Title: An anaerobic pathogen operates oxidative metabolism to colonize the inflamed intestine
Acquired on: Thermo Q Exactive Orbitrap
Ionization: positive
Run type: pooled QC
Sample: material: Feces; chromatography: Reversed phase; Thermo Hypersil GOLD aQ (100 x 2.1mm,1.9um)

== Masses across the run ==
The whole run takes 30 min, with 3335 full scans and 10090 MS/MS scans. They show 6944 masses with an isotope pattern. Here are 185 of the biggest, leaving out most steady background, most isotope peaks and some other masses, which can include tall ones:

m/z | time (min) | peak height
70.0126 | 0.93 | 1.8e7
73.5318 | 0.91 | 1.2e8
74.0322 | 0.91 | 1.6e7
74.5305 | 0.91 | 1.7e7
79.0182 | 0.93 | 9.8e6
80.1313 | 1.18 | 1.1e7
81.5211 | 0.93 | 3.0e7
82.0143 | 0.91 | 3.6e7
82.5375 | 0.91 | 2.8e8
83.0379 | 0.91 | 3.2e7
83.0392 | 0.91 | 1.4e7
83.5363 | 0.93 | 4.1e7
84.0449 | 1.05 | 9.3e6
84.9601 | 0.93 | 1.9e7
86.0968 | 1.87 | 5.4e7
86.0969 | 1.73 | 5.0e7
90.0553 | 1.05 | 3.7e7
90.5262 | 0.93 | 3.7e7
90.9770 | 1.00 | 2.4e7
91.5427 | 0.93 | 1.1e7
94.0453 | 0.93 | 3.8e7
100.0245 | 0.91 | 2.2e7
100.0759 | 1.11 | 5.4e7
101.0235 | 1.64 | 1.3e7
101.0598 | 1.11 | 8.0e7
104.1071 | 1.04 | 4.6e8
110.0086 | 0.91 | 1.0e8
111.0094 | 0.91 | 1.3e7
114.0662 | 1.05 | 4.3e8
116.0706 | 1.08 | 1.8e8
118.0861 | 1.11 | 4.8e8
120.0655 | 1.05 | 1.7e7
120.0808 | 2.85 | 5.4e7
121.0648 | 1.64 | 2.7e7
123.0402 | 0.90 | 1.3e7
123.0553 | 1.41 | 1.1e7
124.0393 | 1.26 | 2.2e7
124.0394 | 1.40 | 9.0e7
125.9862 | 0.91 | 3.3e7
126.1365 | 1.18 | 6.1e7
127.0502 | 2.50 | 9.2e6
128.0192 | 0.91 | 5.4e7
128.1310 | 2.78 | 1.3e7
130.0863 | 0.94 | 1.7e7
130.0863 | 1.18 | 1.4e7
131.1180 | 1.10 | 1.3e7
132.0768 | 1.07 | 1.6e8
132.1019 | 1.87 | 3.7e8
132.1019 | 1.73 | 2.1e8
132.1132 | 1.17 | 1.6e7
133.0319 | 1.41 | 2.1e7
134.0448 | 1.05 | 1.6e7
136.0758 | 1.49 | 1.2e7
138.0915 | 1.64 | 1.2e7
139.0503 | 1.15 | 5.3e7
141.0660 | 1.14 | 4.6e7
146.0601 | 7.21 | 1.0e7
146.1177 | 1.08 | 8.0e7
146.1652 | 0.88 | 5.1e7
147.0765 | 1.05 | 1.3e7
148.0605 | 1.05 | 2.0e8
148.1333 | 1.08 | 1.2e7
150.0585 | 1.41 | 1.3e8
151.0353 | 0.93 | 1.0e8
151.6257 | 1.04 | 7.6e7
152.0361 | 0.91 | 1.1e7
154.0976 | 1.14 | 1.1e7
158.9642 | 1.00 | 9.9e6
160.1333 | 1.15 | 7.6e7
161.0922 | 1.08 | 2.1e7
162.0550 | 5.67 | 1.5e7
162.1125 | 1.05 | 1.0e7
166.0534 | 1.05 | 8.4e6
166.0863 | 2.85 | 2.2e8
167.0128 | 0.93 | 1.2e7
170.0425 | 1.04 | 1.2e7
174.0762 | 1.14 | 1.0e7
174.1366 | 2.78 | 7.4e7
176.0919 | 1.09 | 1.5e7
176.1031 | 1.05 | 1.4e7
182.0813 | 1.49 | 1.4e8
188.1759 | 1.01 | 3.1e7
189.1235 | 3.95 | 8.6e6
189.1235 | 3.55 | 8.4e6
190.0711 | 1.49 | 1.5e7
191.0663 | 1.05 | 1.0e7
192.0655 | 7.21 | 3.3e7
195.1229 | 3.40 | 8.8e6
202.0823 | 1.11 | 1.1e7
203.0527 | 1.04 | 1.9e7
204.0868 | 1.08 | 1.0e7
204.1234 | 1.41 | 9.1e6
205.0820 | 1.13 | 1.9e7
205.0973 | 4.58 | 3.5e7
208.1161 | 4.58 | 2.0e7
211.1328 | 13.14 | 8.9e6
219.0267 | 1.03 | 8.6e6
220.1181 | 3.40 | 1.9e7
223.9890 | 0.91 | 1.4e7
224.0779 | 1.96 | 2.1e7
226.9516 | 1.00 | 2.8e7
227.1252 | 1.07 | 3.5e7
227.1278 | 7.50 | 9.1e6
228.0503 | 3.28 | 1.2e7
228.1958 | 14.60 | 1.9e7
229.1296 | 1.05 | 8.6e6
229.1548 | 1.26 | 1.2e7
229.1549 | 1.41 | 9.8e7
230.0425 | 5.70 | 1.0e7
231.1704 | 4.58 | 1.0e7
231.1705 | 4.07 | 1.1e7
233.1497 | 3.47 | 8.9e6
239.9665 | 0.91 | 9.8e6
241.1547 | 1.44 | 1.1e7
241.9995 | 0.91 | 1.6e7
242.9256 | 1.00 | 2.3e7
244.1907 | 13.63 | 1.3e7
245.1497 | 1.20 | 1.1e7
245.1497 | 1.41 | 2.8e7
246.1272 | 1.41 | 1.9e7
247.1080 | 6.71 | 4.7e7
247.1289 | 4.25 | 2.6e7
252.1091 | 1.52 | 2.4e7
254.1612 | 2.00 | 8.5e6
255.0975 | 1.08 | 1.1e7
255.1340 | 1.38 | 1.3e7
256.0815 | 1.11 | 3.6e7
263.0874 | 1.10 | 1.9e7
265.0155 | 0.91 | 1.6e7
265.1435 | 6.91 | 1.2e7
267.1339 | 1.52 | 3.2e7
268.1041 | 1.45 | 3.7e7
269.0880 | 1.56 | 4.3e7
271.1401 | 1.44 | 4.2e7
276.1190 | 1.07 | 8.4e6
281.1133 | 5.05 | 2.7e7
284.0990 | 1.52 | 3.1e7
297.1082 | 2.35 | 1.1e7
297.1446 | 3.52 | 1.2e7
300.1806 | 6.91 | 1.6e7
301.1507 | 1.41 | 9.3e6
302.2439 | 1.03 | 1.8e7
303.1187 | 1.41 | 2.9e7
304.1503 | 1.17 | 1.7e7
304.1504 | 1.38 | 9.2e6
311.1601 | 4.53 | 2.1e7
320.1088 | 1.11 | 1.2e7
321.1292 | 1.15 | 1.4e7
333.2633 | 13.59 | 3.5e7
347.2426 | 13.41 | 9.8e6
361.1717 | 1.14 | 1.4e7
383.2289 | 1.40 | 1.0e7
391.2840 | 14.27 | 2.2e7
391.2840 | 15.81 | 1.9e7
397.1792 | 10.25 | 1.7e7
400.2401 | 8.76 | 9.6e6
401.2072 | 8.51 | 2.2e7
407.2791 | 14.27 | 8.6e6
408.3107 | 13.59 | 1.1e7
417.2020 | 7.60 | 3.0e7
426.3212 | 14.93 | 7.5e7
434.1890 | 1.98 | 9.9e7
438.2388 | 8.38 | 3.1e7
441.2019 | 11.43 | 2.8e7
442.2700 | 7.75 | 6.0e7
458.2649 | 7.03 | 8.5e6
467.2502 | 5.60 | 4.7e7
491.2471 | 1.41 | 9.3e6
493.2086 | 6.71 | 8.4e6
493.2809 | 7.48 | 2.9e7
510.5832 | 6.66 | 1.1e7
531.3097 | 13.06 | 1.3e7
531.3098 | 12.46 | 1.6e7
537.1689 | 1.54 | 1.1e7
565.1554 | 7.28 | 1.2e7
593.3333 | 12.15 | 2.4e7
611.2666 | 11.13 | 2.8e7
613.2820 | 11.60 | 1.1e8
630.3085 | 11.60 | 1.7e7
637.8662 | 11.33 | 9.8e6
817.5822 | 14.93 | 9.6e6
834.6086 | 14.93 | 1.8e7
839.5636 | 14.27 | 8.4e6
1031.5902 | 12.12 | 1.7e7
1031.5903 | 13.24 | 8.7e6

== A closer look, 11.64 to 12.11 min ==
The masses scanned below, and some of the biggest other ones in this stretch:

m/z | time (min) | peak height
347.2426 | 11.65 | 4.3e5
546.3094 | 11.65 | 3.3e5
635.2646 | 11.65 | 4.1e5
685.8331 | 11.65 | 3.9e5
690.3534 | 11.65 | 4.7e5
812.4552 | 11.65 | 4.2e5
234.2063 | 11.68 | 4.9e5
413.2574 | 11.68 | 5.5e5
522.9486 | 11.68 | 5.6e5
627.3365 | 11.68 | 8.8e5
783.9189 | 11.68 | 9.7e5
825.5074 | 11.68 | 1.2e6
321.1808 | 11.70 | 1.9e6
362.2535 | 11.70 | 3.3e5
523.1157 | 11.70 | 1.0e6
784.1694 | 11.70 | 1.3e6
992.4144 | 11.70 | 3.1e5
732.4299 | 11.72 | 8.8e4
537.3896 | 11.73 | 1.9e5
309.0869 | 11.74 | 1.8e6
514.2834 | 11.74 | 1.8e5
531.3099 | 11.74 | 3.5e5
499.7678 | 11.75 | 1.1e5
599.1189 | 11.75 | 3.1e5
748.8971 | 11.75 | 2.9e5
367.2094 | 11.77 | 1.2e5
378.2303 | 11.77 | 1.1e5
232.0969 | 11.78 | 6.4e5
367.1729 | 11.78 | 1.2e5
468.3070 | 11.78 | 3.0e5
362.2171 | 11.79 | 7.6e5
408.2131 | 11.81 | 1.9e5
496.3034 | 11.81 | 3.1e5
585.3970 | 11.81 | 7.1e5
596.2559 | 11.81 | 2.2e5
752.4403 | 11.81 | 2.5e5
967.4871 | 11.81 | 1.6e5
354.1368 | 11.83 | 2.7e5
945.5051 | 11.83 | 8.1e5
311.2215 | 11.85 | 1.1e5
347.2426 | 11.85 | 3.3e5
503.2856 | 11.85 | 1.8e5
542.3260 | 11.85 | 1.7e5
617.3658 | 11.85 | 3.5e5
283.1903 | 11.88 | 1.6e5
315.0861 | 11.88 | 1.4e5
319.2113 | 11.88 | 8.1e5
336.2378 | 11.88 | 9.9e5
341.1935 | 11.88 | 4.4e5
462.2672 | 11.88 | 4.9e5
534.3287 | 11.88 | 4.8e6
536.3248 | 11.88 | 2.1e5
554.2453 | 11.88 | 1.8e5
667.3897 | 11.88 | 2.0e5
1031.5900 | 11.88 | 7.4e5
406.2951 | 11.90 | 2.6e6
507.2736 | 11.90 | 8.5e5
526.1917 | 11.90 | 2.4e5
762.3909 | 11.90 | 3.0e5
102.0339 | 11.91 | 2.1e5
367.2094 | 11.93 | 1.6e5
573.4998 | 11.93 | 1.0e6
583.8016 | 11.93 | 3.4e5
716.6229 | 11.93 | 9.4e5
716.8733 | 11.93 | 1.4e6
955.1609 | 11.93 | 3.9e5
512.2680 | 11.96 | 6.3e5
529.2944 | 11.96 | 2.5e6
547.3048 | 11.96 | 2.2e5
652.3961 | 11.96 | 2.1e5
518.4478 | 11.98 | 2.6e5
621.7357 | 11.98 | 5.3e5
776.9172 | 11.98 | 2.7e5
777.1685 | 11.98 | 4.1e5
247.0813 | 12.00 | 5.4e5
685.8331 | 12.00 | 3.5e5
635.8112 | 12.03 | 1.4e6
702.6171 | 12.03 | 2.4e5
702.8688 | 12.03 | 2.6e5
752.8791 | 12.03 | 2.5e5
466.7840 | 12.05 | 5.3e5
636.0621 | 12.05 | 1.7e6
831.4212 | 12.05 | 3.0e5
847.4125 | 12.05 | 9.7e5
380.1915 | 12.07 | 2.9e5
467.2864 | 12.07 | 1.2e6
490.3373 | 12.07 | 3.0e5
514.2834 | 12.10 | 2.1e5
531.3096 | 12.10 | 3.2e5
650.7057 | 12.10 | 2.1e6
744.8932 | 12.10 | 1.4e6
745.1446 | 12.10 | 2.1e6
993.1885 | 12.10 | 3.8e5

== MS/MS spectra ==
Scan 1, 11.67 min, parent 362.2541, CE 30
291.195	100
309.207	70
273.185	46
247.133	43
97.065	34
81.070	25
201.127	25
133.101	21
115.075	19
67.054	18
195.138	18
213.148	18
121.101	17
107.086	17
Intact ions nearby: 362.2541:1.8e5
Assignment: Likely formula C18H32O6 ([M+NH4]+, ion C18H36NO6+). Confidence 0.79.
Peaks:
- 67.054 C5H7+
- 81.070 C6H9+
- 97.065 C6H9O+
- 107.086 C8H11+
- 115.075 C6H11O2+
- 121.101 C9H13+
- 133.101 C10H13+
- 195.138 C12H19O2+
- 213.148 C12H21O3+
- 273.185 C18H25O2+
- 291.195 C18H27O3+
- 309.207 C18H29O4+ loss of 2 H2O + NH3
Candidates for C18H32O6 [M+NH4]+, with the chance of each:
- delta14-10-PhytoF, CCC(O)C=CC1OC(C(O)CCCCCCCC(=O)O)CC1O 0.22
- delta10-13-PhytoF, CCC1OC(C(O)C=CC(O)CCCCCCCC(=O)O)CC1O 0.08
- FA 18:2+4O, CCC(O)C1CC(O)C(C=CC(O)CCCCCCCC(=O)O)O1 0.07
- delta14-9-PhytoF, CCC(O)C=CC(O)C1CC(O)C(CCCCCCCC(=O)O)O1 0.06
- not listed 0.57

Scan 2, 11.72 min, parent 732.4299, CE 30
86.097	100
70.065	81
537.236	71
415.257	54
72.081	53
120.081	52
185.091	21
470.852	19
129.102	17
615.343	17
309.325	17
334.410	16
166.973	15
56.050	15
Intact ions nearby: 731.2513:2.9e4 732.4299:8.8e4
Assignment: Low-mass fragments fit 129.102 C6H13N2O+, 120.081 C8H10N+, 86.097 C5H12N+, 72.081 C4H10N+, 70.065 C4H8N+, 56.050 C3H6N+. Often a marker: 120.081 (phenylalanine immonium), 86.097 (leucine or isoleucine immonium), 70.065 (proline immonium); isomers are possible. No formula scored well. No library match.

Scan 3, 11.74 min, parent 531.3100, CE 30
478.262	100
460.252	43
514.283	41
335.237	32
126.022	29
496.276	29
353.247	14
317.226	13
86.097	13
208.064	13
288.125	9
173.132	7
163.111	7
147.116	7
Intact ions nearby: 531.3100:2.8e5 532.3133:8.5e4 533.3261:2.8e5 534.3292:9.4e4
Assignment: Likely formula C26H43NO7S ([M+NH4]+, ion C26H47N2O7S+). Confidence 0.89.
Peaks:
- 86.097 C5H12N+
- 126.022 C2H8NO3S+
- 147.116 C11H15+
- 163.111 C11H15O+
- 173.132 C13H17+
- 208.064 C7H14NO4S+
- 460.252 C26H38NO4S+
- 478.262 C26H40NO5S+ loss of 2 H2O + NH3
- 514.283 C26H44NO7S+ loss of NH3
Candidates for C26H43NO7S [M+NH4]+, with the chance of each:
- CC(CCC(=O)NCCS(=O)(=O)O)C1CCC2C3C(=O)C(O)C4CC(O)CCC4(C)C3CCC12C (in silico) 0.14
- 7-oxo-taurodeoxycholate, CC(CCC(=O)NCCS(=O)(=O)O)C1CCC2C3C(=O)CC4CC(O)CCC4(C)C3CC(O)C12C 0.14
- not listed 0.72

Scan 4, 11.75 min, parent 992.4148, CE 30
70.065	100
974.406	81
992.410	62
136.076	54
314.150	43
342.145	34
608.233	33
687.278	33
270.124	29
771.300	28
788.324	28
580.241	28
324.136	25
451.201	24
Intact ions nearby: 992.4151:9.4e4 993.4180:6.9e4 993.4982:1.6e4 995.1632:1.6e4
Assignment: Likely Legumenin, CC(C)C1NC(=O)C2NC(=O)C(Cc3ccc(O)cc3)NC(=O)C3CCCN3C(=O)C3CC(Oc4ccc(cc4)CC(NC1=O)C(=O)NC(C(C)O)C(=O)NC(C(=O)O)Cc1cn2c2ccccc12)C(=O)N3 or a close isomer (C50H57N9O13, [M+H]+). Confidence 0.87.
Peaks:
- 70.065 C4H8N+
- 136.076 C8H10NO+
- 270.124 C15H16N3O2+
- 314.150 C17H20N3O3+
- 342.145 C18H20N3O4+
- 974.406 C50H56N9O12+ loss of H2O
- 992.410 C50H58N9O13+ precursor
Candidates for C50H57N9O13 [M+H]+, with the chance of each:
- Legumenin, CC(C)C1NC(=O)C2NC(=O)C(Cc3ccc(O)cc3)NC(=O)C3CCCN3C(=O)C3CC(Oc4ccc(cc4)CC(NC1=O)C(=O)NC(C(C)O)C(=O)NC(C(=O)O)Cc1cn2c2ccccc12)C(=O)N3 0.37
- not listed 0.63

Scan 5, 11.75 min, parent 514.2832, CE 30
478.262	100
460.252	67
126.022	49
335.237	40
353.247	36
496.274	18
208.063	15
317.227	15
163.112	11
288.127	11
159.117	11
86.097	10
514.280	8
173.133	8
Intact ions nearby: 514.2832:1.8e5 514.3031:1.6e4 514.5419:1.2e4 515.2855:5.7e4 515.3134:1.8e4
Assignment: Elutes with scan 3, and together they fit one molecule, C26H43NO7S, as [M+NH4]+ there and [M+H]+ here. Tentatively 7-oxo-taurodeoxycholate, CC(CCC(=O)NCCS(=O)(=O)O)C1CCC2C3C(=O)CC4CC(O)CCC4(C)C3CC(O)C12C or a related isomer (C26H43NO7S, [M+H]+). Confidence 0.51. Likely class: Steroids and steroid derivatives.
Peaks:
- 86.097 C5H12N+
- 126.022 C2H8NO3S+
- 159.117 C12H15+
- 163.112 C11H15O+
- 173.133 C13H17+
- 208.063 C7H14NO4S+
- 288.127 C13H22NO4S+
- 317.227 C24H29+
- 335.237 C24H31O+
- 353.247 C24H33O2+
- 460.252 C26H38NO4S+ loss of 3 H2O
- 478.262 C26H40NO5S+ loss of 2 H2O
- 496.274 C26H42NO6S+ loss of H2O
- 514.280 C26H44NO7S+ precursor
Candidates for C26H43NO7S [M+H]+, with the chance of each:
- 7-oxo-taurodeoxycholate, CC(CCC(=O)NCCS(=O)(=O)O)C1CCC2C3C(=O)CC4CC(O)CCC4(C)C3CC(O)C12C 0.18
- CC(CCC(=O)NCCS(=O)(=O)O)C1CCC2C3C(=O)C(O)C4CC(O)CCC4(C)C3CCC12C (in silico) 0.06
- not listed 0.76

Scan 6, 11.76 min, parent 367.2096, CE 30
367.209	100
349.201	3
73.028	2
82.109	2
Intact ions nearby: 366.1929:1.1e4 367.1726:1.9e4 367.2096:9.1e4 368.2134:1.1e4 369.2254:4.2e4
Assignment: Composition C18H32NaO6+; not identified further. Another ion of the same compound would help confirm this.

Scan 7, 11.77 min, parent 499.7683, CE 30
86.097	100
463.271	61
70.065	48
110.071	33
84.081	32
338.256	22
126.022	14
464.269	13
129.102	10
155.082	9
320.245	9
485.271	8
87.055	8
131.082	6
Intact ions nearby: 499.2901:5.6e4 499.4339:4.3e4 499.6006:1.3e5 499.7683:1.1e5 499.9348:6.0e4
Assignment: Low-mass fragments fit 155.082 C7H11N2O2+, 131.082 C5H11N2O2+, 129.102 C6H13N2O+, 110.071 C5H8N3+, 87.055 C3H7N2O+, 86.097 C5H12N+, 84.081 C5H10N+, 70.065 C4H8N+. Often a marker: 110.071 (histidine immonium), 86.097 (leucine or isoleucine immonium), 84.081 (lysine or pipecolate immonium); isomers are possible. No formula scored well. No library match. The spectrum may be mixed.

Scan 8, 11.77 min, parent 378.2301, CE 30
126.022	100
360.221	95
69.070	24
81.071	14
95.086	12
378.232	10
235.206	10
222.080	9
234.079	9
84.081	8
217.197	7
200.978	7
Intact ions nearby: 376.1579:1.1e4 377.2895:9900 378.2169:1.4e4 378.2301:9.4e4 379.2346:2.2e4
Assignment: Tentatively the lipid FA 16:1;O amide of taurine (C18H35NO5S, [M+H]+). Confidence 0.59.
Peaks:
- 69.070 C5H9+
- 81.071 C6H9+
- 84.081 C5H10N+
- 95.086 C7H11+
- 126.022 C2H8NO3S+
- 222.080 C8H16NO4S+
- 234.079 C9H16NO4S+
- 235.206 C16H27O+
- 360.221 C18H34NO4S+ loss of H2O
- 378.232 C18H36NO5S+ precursor

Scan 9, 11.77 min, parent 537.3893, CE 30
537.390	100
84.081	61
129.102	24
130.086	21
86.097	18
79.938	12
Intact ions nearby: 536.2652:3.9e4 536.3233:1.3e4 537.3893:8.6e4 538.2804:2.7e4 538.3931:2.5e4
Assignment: Likely Lys-CA, CC(CCC(=O)NC(CCCCN)C(=O)O)C1CCC2C3C(O)CC4CC(O)CCC4(C)C3CC(O)C12C or a close isomer (C30H52N2O6, [M+H]+). Confidence 0.71.
Peaks:
- 84.081 C5H10N+
- 86.097 C5H12N+
- 129.102 C6H13N2O+
- 130.086 C6H12NO2+
- 537.390 C30H53N2O6+ precursor

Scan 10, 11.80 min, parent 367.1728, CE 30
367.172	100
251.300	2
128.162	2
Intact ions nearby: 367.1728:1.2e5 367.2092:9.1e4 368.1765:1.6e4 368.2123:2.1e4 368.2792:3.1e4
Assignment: Composition C17H28NaO7+; not identified further. Another ion of the same compound would help confirm this.

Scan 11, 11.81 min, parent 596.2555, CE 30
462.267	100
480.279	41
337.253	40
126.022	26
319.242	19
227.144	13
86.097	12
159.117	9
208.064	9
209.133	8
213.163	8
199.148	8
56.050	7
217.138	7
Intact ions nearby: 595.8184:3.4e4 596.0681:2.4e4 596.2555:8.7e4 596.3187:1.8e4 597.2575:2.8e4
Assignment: Best ion formula, uncertain: C26H46NO10S2+. The spectrum may be mixed.

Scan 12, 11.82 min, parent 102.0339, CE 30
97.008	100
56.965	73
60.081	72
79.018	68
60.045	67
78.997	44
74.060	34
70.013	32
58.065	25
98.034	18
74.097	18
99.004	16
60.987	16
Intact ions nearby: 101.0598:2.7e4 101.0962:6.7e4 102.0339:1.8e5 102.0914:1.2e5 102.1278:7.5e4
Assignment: No formula scored well. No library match. The spectrum may be mixed.

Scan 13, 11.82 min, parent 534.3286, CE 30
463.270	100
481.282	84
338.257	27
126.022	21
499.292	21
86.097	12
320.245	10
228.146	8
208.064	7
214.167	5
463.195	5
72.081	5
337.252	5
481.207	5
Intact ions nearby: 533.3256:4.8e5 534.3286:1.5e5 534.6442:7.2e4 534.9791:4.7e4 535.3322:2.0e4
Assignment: Best ion formula, uncertain: C26H49N2O7S+. What was isolated is the M+1 isotope of that ion.

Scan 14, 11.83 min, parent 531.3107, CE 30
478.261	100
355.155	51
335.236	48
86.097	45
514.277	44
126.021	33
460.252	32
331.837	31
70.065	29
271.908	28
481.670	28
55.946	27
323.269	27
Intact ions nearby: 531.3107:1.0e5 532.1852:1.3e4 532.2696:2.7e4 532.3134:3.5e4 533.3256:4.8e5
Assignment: Comes out with scan 5, and together they fit one molecule, C26H43NO7S, as [M+H]+ there and [M+NH4]+ here. So this ion is probably C26H47N2O7S+.
Peaks:
- 70.065 C4H8N+
- 86.097 C5H12N+
- 323.269 C19H35N2O2+
- 355.155 C13H27N2O7S+
- 460.252 C26H38NO4S+
- 478.261 C26H40NO5S+ loss of 2 H2O + NH3
Candidates for C26H43NO7S [M+NH4]+, with the chance of each:
- CC(CCC(=O)NCCS(=O)(=O)O)C1CCC2C3C(=O)C(O)C4CC(O)CCC4(C)C3CCC12C (in silico) 0.13
- 7-oxo-taurodeoxycholate, CC(CCC(=O)NCCS(=O)(=O)O)C1CCC2C3C(=O)CC4CC(O)CCC4(C)C3CC(O)C12C 0.13
- not listed 0.74

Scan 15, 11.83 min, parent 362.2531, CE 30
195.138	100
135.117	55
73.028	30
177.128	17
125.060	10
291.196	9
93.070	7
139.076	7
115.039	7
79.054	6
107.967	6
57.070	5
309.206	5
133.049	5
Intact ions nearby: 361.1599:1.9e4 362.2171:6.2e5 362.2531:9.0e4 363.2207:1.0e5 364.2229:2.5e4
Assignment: Likely formula C18H32O6 ([M+NH4]+, ion C18H36NO6+). Confidence 0.77. The spectrum may be mixed.
Peaks:
- 57.070 C4H9+
- 73.028 C3H5O2+
- 79.054 C6H7+
- 93.070 C7H9+
- 115.039 C5H7O3+
- 125.060 C7H9O2+
- 133.049 C5H9O4+
- 135.117 C10H15+
- 139.076 C8H11O2+
- 177.128 C12H17O+
- 195.138 C12H19O2+
- 291.196 C18H27O3+
- 309.206 C18H29O4+ loss of 2 H2O + NH3

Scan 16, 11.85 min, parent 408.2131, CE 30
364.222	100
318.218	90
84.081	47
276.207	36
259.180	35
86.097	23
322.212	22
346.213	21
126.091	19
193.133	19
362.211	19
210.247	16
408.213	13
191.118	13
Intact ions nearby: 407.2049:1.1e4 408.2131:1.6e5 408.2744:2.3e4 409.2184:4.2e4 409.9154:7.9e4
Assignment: Likely formula C20H29N3O6 ([M+H]+, ion C20H30N3O6+). Confidence 0.84.
Peaks:
- 84.081 C5H10N+
- 86.097 C5H12N+
- 126.091 C7H12NO+
- 191.118 C11H15N2O+
- 193.133 C11H17N2O+
- 259.180 C16H23N2O+
- 276.207 C16H26N3O+
- 318.218 C18H28N3O2+ loss of C2H2O4
- 322.212 C17H28N3O3+ loss of C3H2O3
- 346.213 C19H28N3O3+ loss of CH2O3
- 364.222 C19H30N3O4+ loss of CO2
- 408.213 C20H30N3O6+ precursor

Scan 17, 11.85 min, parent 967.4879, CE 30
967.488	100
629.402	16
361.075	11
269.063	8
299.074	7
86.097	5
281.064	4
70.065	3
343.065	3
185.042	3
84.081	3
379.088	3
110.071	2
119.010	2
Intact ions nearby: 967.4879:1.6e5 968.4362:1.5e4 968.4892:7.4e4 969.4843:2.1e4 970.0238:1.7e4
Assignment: Low-mass fragments fit 110.071 C5H8N3+, 86.097 C5H12N+, 84.081 C5H10N+, 70.065 C4H8N+. Often a marker: 86.097 (leucine or isoleucine immonium), 84.081 (lysine or pipecolate immonium), 70.065 (proline immonium); isomers are possible. No formula scored well. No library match.

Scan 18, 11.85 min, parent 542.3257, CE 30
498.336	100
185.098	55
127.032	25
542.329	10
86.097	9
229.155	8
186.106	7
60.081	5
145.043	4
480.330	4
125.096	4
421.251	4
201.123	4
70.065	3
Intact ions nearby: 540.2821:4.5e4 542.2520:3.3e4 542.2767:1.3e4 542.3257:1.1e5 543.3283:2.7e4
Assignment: Neutral losses: CO2 to 498.336. Low-mass fragments fit 86.097 C5H12N+. Candidate ion formulas, none certain: C27H48N3O6S+ 0.17. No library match.

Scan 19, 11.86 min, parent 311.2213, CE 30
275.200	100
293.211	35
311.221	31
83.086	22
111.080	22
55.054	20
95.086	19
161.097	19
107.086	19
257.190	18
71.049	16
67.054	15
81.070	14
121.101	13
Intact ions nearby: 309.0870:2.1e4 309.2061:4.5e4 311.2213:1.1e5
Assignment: Composition C18H31O4+; not identified further. Confidence 0.99.
Peaks:
- 55.054 C4H7+
- 67.054 C5H7+
- 71.049 C4H7O+
- 81.070 C6H9+
- 83.086 C6H11+
- 95.086 C7H11+
- 107.086 C8H11+
- 111.080 C7H11O+
- 121.101 C9H13+
- 161.097 C11H13O+
- 257.190 C18H25O+ loss of 3 H2O
- 275.200 C18H27O2+ loss of 2 H2O
- 293.211 C18H29O3+ loss of H2O
- 311.221 C18H31O4+ precursor

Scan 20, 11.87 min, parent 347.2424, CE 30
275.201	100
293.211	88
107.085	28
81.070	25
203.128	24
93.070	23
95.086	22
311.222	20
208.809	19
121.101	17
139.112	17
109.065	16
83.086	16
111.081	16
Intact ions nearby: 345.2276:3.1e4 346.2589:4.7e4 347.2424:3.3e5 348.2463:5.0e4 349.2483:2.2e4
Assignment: Tentatively the lipid FA 18:1;O4 (C18H34O6, [M+H]+). Confidence 0.68.
Peaks:
- 81.070 C6H9+
- 83.086 C6H11+
- 93.070 C7H9+
- 95.086 C7H11+
- 107.085 C8H11+
- 109.065 C7H9O+
- 111.081 C7H11O+
- 121.101 C9H13+
- 139.112 C9H15O+
- 203.128 C10H19O4+
- 275.201 C18H27O2+
- 293.211 C18H29O3+ loss of 3 H2O
- 311.222 C18H31O4+ loss of 2 H2O

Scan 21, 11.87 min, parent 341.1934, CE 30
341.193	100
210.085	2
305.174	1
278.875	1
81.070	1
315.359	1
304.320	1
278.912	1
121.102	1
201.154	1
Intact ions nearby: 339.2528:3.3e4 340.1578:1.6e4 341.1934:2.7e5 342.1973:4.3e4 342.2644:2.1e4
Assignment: Likely formula C16H30O6 ([M+Na]+, ion C16H30NaO6+). Another ion of the same compound would help confirm this. Confidence 0.93.
Peaks:
- 81.070 C6H9+
- 121.102 C9H13+
- 341.193 C16H30NaO6+ precursor

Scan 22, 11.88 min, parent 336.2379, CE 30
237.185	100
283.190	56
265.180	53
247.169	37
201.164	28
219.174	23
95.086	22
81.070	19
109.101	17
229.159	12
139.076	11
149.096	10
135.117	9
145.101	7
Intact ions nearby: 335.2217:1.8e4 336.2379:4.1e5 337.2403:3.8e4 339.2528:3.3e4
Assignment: Comes out with scan 21, and the two masses fit one molecule, C16H30O6, as [M+Na]+ there and [M+NH4]+ here. The ion is then C16H34NO6+.
Peaks:
- 81.070 C6H9+
- 95.086 C7H11+
- 109.101 C8H13+
- 135.117 C10H15+
- 139.076 C8H11O2+
- 145.101 C11H13+
- 149.096 C10H13O+
- 201.164 C15H21+
- 219.174 C15H23O+
- 237.185 C15H25O2+
- 247.169 C16H23O2+
- 265.180 C16H25O3+
- 283.190 C16H27O4+ loss of 2 H2O + NH3
Candidates for C16H30O6 [M+NH4]+, with the chance of each:
- 7,8-dihydroxyhexadecanedioic acid, O=C(O)CCCCCCCC(O)C(O)CCCCCC(=O)O 0.14
- not listed 0.86

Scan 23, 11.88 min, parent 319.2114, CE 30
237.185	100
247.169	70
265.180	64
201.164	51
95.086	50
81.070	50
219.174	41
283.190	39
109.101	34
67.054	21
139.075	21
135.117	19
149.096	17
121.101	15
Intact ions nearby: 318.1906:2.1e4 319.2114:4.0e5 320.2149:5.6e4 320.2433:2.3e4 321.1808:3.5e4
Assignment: Elutes with scan 21, and the two masses fit one molecule, C16H30O6, as [M+Na]+ there and [M+H]+ here. So this ion is probably C16H31O6+.
Peaks:
- 67.054 C5H7+
- 81.070 C6H9+
- 95.086 C7H11+
- 109.101 C8H13+
- 121.101 C9H13+
- 135.117 C10H15+
- 139.075 C8H11O2+
- 149.096 C10H13O+
- 201.164 C15H21+
- 219.174 C15H23O+
- 237.185 C15H25O2+
- 247.169 C16H23O2+
- 265.180 C16H25O3+ loss of 3 H2O
- 283.190 C16H27O4+ loss of 2 H2O
Candidates for C16H30O6 [M+H]+, with the chance of each:
- 7,8-dihydroxyhexadecanedioic acid, O=C(O)CCCCCCCC(O)C(O)CCCCCC(=O)O 0.23
- not listed 0.77

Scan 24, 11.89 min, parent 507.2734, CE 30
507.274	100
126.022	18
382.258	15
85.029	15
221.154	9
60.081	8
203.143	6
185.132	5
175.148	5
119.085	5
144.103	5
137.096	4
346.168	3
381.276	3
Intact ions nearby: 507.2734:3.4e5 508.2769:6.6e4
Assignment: Likely formula C23H42N2O8S ([M+H]+, ion C23H43N2O8S+). Confidence 0.75.
Peaks:
- 60.081 C3H10N+
- 85.029 C4H5O2+
- 119.085 C9H11+
- 126.022 C2H8NO3S+
- 137.096 C9H13O+
- 144.103 C7H14NO2+
- 175.148 C13H19+
- 185.132 C14H17+
- 203.143 C14H19O+
- 221.154 C14H21O2+
- 346.168 C16H28NO5S+
- 381.276 C21H37N2O4+
- 382.258 C21H36NO5+
- 507.274 C23H43N2O8S+ precursor
Candidates for C23H42N2O8S [M+H]+, with the chance of each:
- C[N+](C)(C)CC(CC(=O)[O-])OC(=O)CCCCCCCC=CCCCC(=O)NCCS(=O)(=O)O (in silico) 0.11
- not listed 0.89

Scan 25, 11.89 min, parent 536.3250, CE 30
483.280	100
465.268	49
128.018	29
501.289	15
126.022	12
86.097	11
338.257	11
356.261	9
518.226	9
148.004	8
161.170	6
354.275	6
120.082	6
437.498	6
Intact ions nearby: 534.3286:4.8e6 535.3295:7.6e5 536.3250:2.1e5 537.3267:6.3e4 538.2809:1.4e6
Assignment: Neutral losses: H2O + NH3 to 501.289. Low-mass fragments fit 86.097 C5H12N+. No formula scored well. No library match.

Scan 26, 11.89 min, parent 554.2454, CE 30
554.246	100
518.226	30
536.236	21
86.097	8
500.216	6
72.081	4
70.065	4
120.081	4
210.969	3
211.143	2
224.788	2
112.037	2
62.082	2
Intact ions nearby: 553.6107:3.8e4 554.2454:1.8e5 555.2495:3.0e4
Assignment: Neutral losses: H2O to 536.236, 2 H2O to 518.226. Low-mass fragments fit 120.081 C8H10N+, 86.097 C5H12N+, 72.081 C4H10N+, 70.065 C4H8N+. Often a marker: 86.097 (leucine or isoleucine immonium); isomers are possible. No formula scored well. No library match.

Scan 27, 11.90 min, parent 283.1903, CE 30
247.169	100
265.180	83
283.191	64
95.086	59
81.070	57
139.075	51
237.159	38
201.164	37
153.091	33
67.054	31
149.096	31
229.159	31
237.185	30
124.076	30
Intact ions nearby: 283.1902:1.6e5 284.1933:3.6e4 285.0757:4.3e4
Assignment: Composition C16H27O4+; not identified further. Confidence 0.99.
Peaks:
- 67.054 C5H7+
- 81.070 C6H9+
- 95.086 C7H11+
- 139.075 C8H11O2+
- 149.096 C10H13O+
- 153.091 C9H13O2+
- 201.164 C15H21+
- 229.159 C16H21O+ loss of 3 H2O
- 237.185 C15H25O2+ loss of CH2O2
- 247.169 C16H23O2+ loss of 2 H2O
- 265.180 C16H25O3+ loss of H2O
- 283.191 C16H27O4+ precursor

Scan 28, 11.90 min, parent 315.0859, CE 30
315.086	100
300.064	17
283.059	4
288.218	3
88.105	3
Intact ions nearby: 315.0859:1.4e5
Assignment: Likely formula C17H14O6 ([M+H]+, ion C17H15O6+). Confidence 0.78.
Peaks:
- 300.064 C16H12O6+•
- 315.086 C17H15O6+ precursor

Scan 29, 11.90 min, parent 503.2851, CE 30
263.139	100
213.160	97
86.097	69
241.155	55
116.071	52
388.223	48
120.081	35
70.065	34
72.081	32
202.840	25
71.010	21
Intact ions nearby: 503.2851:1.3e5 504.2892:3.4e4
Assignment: Composition C26H39N4O6+; not identified further. Confidence 0.96.
Peaks:
- 70.065 C4H8N+
- 72.081 C4H10N+
- 86.097 C5H12N+
- 116.071 C5H10NO2+
- 120.081 C8H10N+
- 213.160 C11H21N2O2+
- 241.155 C12H21N2O3+
- 263.139 C14H19N2O3+
- 388.223 C21H30N3O4+

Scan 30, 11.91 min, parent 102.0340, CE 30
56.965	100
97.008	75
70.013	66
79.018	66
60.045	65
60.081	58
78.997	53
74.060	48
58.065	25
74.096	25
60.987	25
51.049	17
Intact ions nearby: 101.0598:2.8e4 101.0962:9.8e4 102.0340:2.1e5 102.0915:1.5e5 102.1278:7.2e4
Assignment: No formula scored well. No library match. The spectrum may be mixed.

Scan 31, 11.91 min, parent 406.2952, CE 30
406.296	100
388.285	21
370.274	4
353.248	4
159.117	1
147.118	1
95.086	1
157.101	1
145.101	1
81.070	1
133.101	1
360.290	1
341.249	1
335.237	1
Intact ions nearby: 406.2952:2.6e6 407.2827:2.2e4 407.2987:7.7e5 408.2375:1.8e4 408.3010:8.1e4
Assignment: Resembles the [M+H]+ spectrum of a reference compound (COC(=O)CCC(C)C1CCC2C3CC(=O)C4CC(O)CCC4(C)C3CCC12C, m/z 405.2999); the precursor differs by +N -CH. So [M+H]+ of C24H39NO4. The formula is firmer than the structure.
Peaks:
- 81.070 C6H9+
- 95.086 C7H11+
- 133.101 C10H13+
- 145.101 C11H13+
- 147.118 C11H15+
- 157.101 C12H13+
- 159.117 C12H15+
- 370.274 C24H36NO2+ loss of 2 H2O
- 388.285 C24H38NO3+ loss of H2O
- 406.296 C24H40NO4+ precursor

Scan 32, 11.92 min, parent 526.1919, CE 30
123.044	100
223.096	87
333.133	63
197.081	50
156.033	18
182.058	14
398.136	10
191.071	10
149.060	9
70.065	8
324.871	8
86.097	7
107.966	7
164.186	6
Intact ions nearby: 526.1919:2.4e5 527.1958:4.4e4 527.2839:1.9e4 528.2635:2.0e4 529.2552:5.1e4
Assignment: Composition C24H32NO12+; not identified further. Confidence 0.95.
Peaks:
- 123.044 C7H7O2+
- 149.060 C9H9O2+
- 182.058 C9H10O4+•
- 191.071 C11H11O3+
- 197.081 C10H13O4+
- 223.096 C12H15O4+
- 333.133 C18H21O6+
- 398.136 C22H22O7+•

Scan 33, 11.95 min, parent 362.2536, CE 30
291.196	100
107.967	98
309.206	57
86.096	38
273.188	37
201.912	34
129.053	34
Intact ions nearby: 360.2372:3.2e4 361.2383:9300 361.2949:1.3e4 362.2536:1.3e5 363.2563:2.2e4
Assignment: Best ion formula, uncertain: C18H36NO6+.

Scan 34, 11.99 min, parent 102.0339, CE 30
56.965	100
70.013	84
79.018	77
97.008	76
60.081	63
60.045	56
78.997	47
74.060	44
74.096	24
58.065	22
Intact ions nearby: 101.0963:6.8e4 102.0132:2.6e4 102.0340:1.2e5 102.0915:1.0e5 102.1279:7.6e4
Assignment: No formula scored well. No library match. The spectrum may be mixed.

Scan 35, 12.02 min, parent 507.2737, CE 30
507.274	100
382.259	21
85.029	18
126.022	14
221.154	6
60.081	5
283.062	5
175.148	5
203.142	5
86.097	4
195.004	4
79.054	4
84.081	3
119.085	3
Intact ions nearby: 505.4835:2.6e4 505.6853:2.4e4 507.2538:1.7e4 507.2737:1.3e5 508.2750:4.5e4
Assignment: Likely formula C23H42N2O8S ([M+H]+, ion C23H43N2O8S+). Confidence 0.70.
Peaks:
- 60.081 C3H10N+
- 79.054 C6H7+
- 84.081 C5H10N+
- 85.029 C4H5O2+
- 86.097 C5H12N+
- 119.085 C9H11+
- 126.022 C2H8NO3S+
- 175.148 C13H19+
- 221.154 C14H21O2+
- 382.259 C21H36NO5+
- 507.274 C23H43N2O8S+ precursor
Candidates for C23H42N2O8S [M+H]+, with the chance of each:
- C[N+](C)(C)CC(CC(=O)[O-])OC(=O)CCCCCCCC=CCCCC(=O)NCCS(=O)(=O)O (in silico) 0.11
- not listed 0.89

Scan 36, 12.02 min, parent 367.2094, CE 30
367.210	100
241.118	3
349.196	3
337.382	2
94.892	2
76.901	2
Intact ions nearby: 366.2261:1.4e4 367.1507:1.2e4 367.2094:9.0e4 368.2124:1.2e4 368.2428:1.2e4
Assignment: Best ion formula, uncertain: C18H32NaO6+. Another ion of the same compound would help confirm this.

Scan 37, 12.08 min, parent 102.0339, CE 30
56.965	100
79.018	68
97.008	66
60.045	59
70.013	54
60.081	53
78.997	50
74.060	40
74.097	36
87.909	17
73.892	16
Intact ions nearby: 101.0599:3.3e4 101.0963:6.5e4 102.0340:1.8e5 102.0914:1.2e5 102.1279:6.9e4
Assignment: No formula scored well. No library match. The spectrum may be mixed.

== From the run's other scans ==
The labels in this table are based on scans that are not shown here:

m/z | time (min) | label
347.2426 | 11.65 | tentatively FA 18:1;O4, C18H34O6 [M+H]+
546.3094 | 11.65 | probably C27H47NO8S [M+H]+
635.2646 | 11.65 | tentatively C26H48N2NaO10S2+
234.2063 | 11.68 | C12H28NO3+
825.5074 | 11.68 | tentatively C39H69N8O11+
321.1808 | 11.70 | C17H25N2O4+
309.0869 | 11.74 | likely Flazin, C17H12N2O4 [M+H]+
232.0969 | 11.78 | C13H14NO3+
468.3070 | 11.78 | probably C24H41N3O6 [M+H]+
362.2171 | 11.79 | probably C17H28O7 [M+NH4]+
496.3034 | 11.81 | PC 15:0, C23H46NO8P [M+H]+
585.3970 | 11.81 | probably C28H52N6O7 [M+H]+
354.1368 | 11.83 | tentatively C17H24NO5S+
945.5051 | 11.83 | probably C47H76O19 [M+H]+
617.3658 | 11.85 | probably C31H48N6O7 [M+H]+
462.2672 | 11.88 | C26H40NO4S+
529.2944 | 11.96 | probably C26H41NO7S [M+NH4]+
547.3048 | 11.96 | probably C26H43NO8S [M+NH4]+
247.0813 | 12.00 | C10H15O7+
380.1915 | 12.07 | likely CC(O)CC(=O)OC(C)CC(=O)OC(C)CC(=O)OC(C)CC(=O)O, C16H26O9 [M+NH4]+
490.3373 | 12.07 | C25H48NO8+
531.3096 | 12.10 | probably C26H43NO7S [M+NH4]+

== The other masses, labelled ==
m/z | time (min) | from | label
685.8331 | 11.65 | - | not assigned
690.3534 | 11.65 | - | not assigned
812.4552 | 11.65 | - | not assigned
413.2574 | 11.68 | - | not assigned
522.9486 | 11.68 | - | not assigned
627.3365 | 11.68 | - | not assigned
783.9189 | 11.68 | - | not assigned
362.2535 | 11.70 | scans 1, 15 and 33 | probably C18H32O6 [M+NH4]+
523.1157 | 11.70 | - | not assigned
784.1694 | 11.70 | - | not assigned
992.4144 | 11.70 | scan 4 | likely Legumenin or an isomer, C50H57N9O13 [M+H]+
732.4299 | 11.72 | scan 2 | not assigned
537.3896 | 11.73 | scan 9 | likely Lys-CA or an isomer, C30H52N2O6 [M+H]+
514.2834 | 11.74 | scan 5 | tentatively 7-oxo-taurodeoxycholate or an isomer, C26H43NO7S [M+H]+
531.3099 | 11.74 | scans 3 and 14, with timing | probably [M+NH4]+ of the molecule that gives 514.2834 (tentatively 7-oxo-taurodeoxycholate or an isomer)
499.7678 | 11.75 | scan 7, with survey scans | probably an isotope peak of 499.4332
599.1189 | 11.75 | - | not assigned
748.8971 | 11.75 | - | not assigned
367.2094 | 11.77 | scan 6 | probably C18H32NaO6+
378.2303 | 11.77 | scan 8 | tentatively FA 16:1;O amide of taurine, C18H35NO5S [M+H]+
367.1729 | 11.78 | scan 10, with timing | probably [M+Na]+ of the molecule that gives 362.2171 (C17H28O7)
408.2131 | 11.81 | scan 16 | probably C20H29N3O6 [M+H]+
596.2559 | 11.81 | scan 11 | tentatively C26H46NO10S2+ (the spectrum may be mixed)
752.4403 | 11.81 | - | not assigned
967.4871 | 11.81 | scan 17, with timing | probably [M+Na]+ of the molecule that gives 945.5051 (C47H76O19)
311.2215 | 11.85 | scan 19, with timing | probably [M+H-2H2O]+ of the molecule that gives 347.2426 (tentatively FA 18:1;O4)
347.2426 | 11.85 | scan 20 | tentatively FA 18:1;O4, C18H34O6 [M+H]+
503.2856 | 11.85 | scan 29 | C26H39N4O6+
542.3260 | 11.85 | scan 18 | not assigned
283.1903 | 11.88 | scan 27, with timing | probably [M+H-2H2O]+ of the molecule that gives 336.2378 (C16H30O6)
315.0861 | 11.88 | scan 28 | probably C17H14O6 [M+H]+
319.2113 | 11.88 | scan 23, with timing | probably [M+H]+ of the molecule that gives 336.2378 (C16H30O6)
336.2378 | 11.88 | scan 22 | probably C16H30O6 [M+NH4]+
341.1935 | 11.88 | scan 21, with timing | probably [M+Na]+ of the molecule that gives 336.2378 (C16H30O6)
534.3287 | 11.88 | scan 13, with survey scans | probably an isotope peak of 533.3255
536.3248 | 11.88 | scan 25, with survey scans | probably an isotope peak of 533.3255
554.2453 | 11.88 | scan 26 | not assigned
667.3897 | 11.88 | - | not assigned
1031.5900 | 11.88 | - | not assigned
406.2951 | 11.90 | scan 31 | probably C24H39NO4 [M+H]+
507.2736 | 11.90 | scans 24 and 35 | probably C23H42N2O8S [M+H]+
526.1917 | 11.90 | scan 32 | C24H32NO12+
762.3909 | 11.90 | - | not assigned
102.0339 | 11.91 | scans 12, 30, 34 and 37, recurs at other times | not assigned (perhaps background, or a peak's tail)
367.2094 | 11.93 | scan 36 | tentatively C18H32NaO6+
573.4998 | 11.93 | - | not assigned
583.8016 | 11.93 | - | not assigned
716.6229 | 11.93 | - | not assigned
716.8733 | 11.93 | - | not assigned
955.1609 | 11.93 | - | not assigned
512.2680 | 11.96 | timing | probably [M+H-H2O]+ of the molecule that gives 547.3048 (C26H43NO8S)
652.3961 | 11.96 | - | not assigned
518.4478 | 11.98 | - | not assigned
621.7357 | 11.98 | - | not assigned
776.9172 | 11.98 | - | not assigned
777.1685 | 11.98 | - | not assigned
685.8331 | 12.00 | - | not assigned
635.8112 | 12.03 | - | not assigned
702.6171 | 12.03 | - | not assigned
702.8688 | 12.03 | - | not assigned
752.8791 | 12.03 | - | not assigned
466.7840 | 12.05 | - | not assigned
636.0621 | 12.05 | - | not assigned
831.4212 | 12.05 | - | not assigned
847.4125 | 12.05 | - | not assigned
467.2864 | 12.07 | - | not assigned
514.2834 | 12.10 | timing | probably [M+H]+ of the molecule that gives 531.3096 (C26H43NO7S)
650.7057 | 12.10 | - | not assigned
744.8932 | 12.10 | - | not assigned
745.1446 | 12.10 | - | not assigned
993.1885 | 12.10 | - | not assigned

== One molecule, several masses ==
- At 11.74 min, 2 masses probably come from one molecule, tentatively 7-oxo-taurodeoxycholate or an isomer (C26H43NO7S): 514.2834 [M+H]+ and 531.3099 [M+NH4]+.
- At 11.79 min, 2 masses probably come from one molecule, C17H28O7: 362.2171 [M+NH4]+ and 367.1729 [M+Na]+.
- At 11.83 min, 2 masses probably come from one molecule, C47H76O19: 945.5051 [M+H]+ and 967.4871 [M+Na]+.
- At 11.85 min, 2 masses probably come from one molecule, tentatively FA 18:1;O4 (C18H34O6): 347.2426 [M+H]+ and 311.2215 [M+H-2H2O]+.
- At 11.88 min, 4 masses probably come from one molecule, C16H30O6: 336.2378 [M+NH4]+, 319.2113 [M+H]+, 341.1935 [M+Na]+ and 283.1903 [M+H-2H2O]+.
- At 11.96 min, 2 masses probably come from one molecule, C26H43NO8S: 547.3048 [M+NH4]+ and 512.2680 [M+H-H2O]+.
- At 12.10 min, 2 masses probably come from one molecule, C26H43NO7S: 531.3096 [M+NH4]+ and 514.2834 [M+H]+.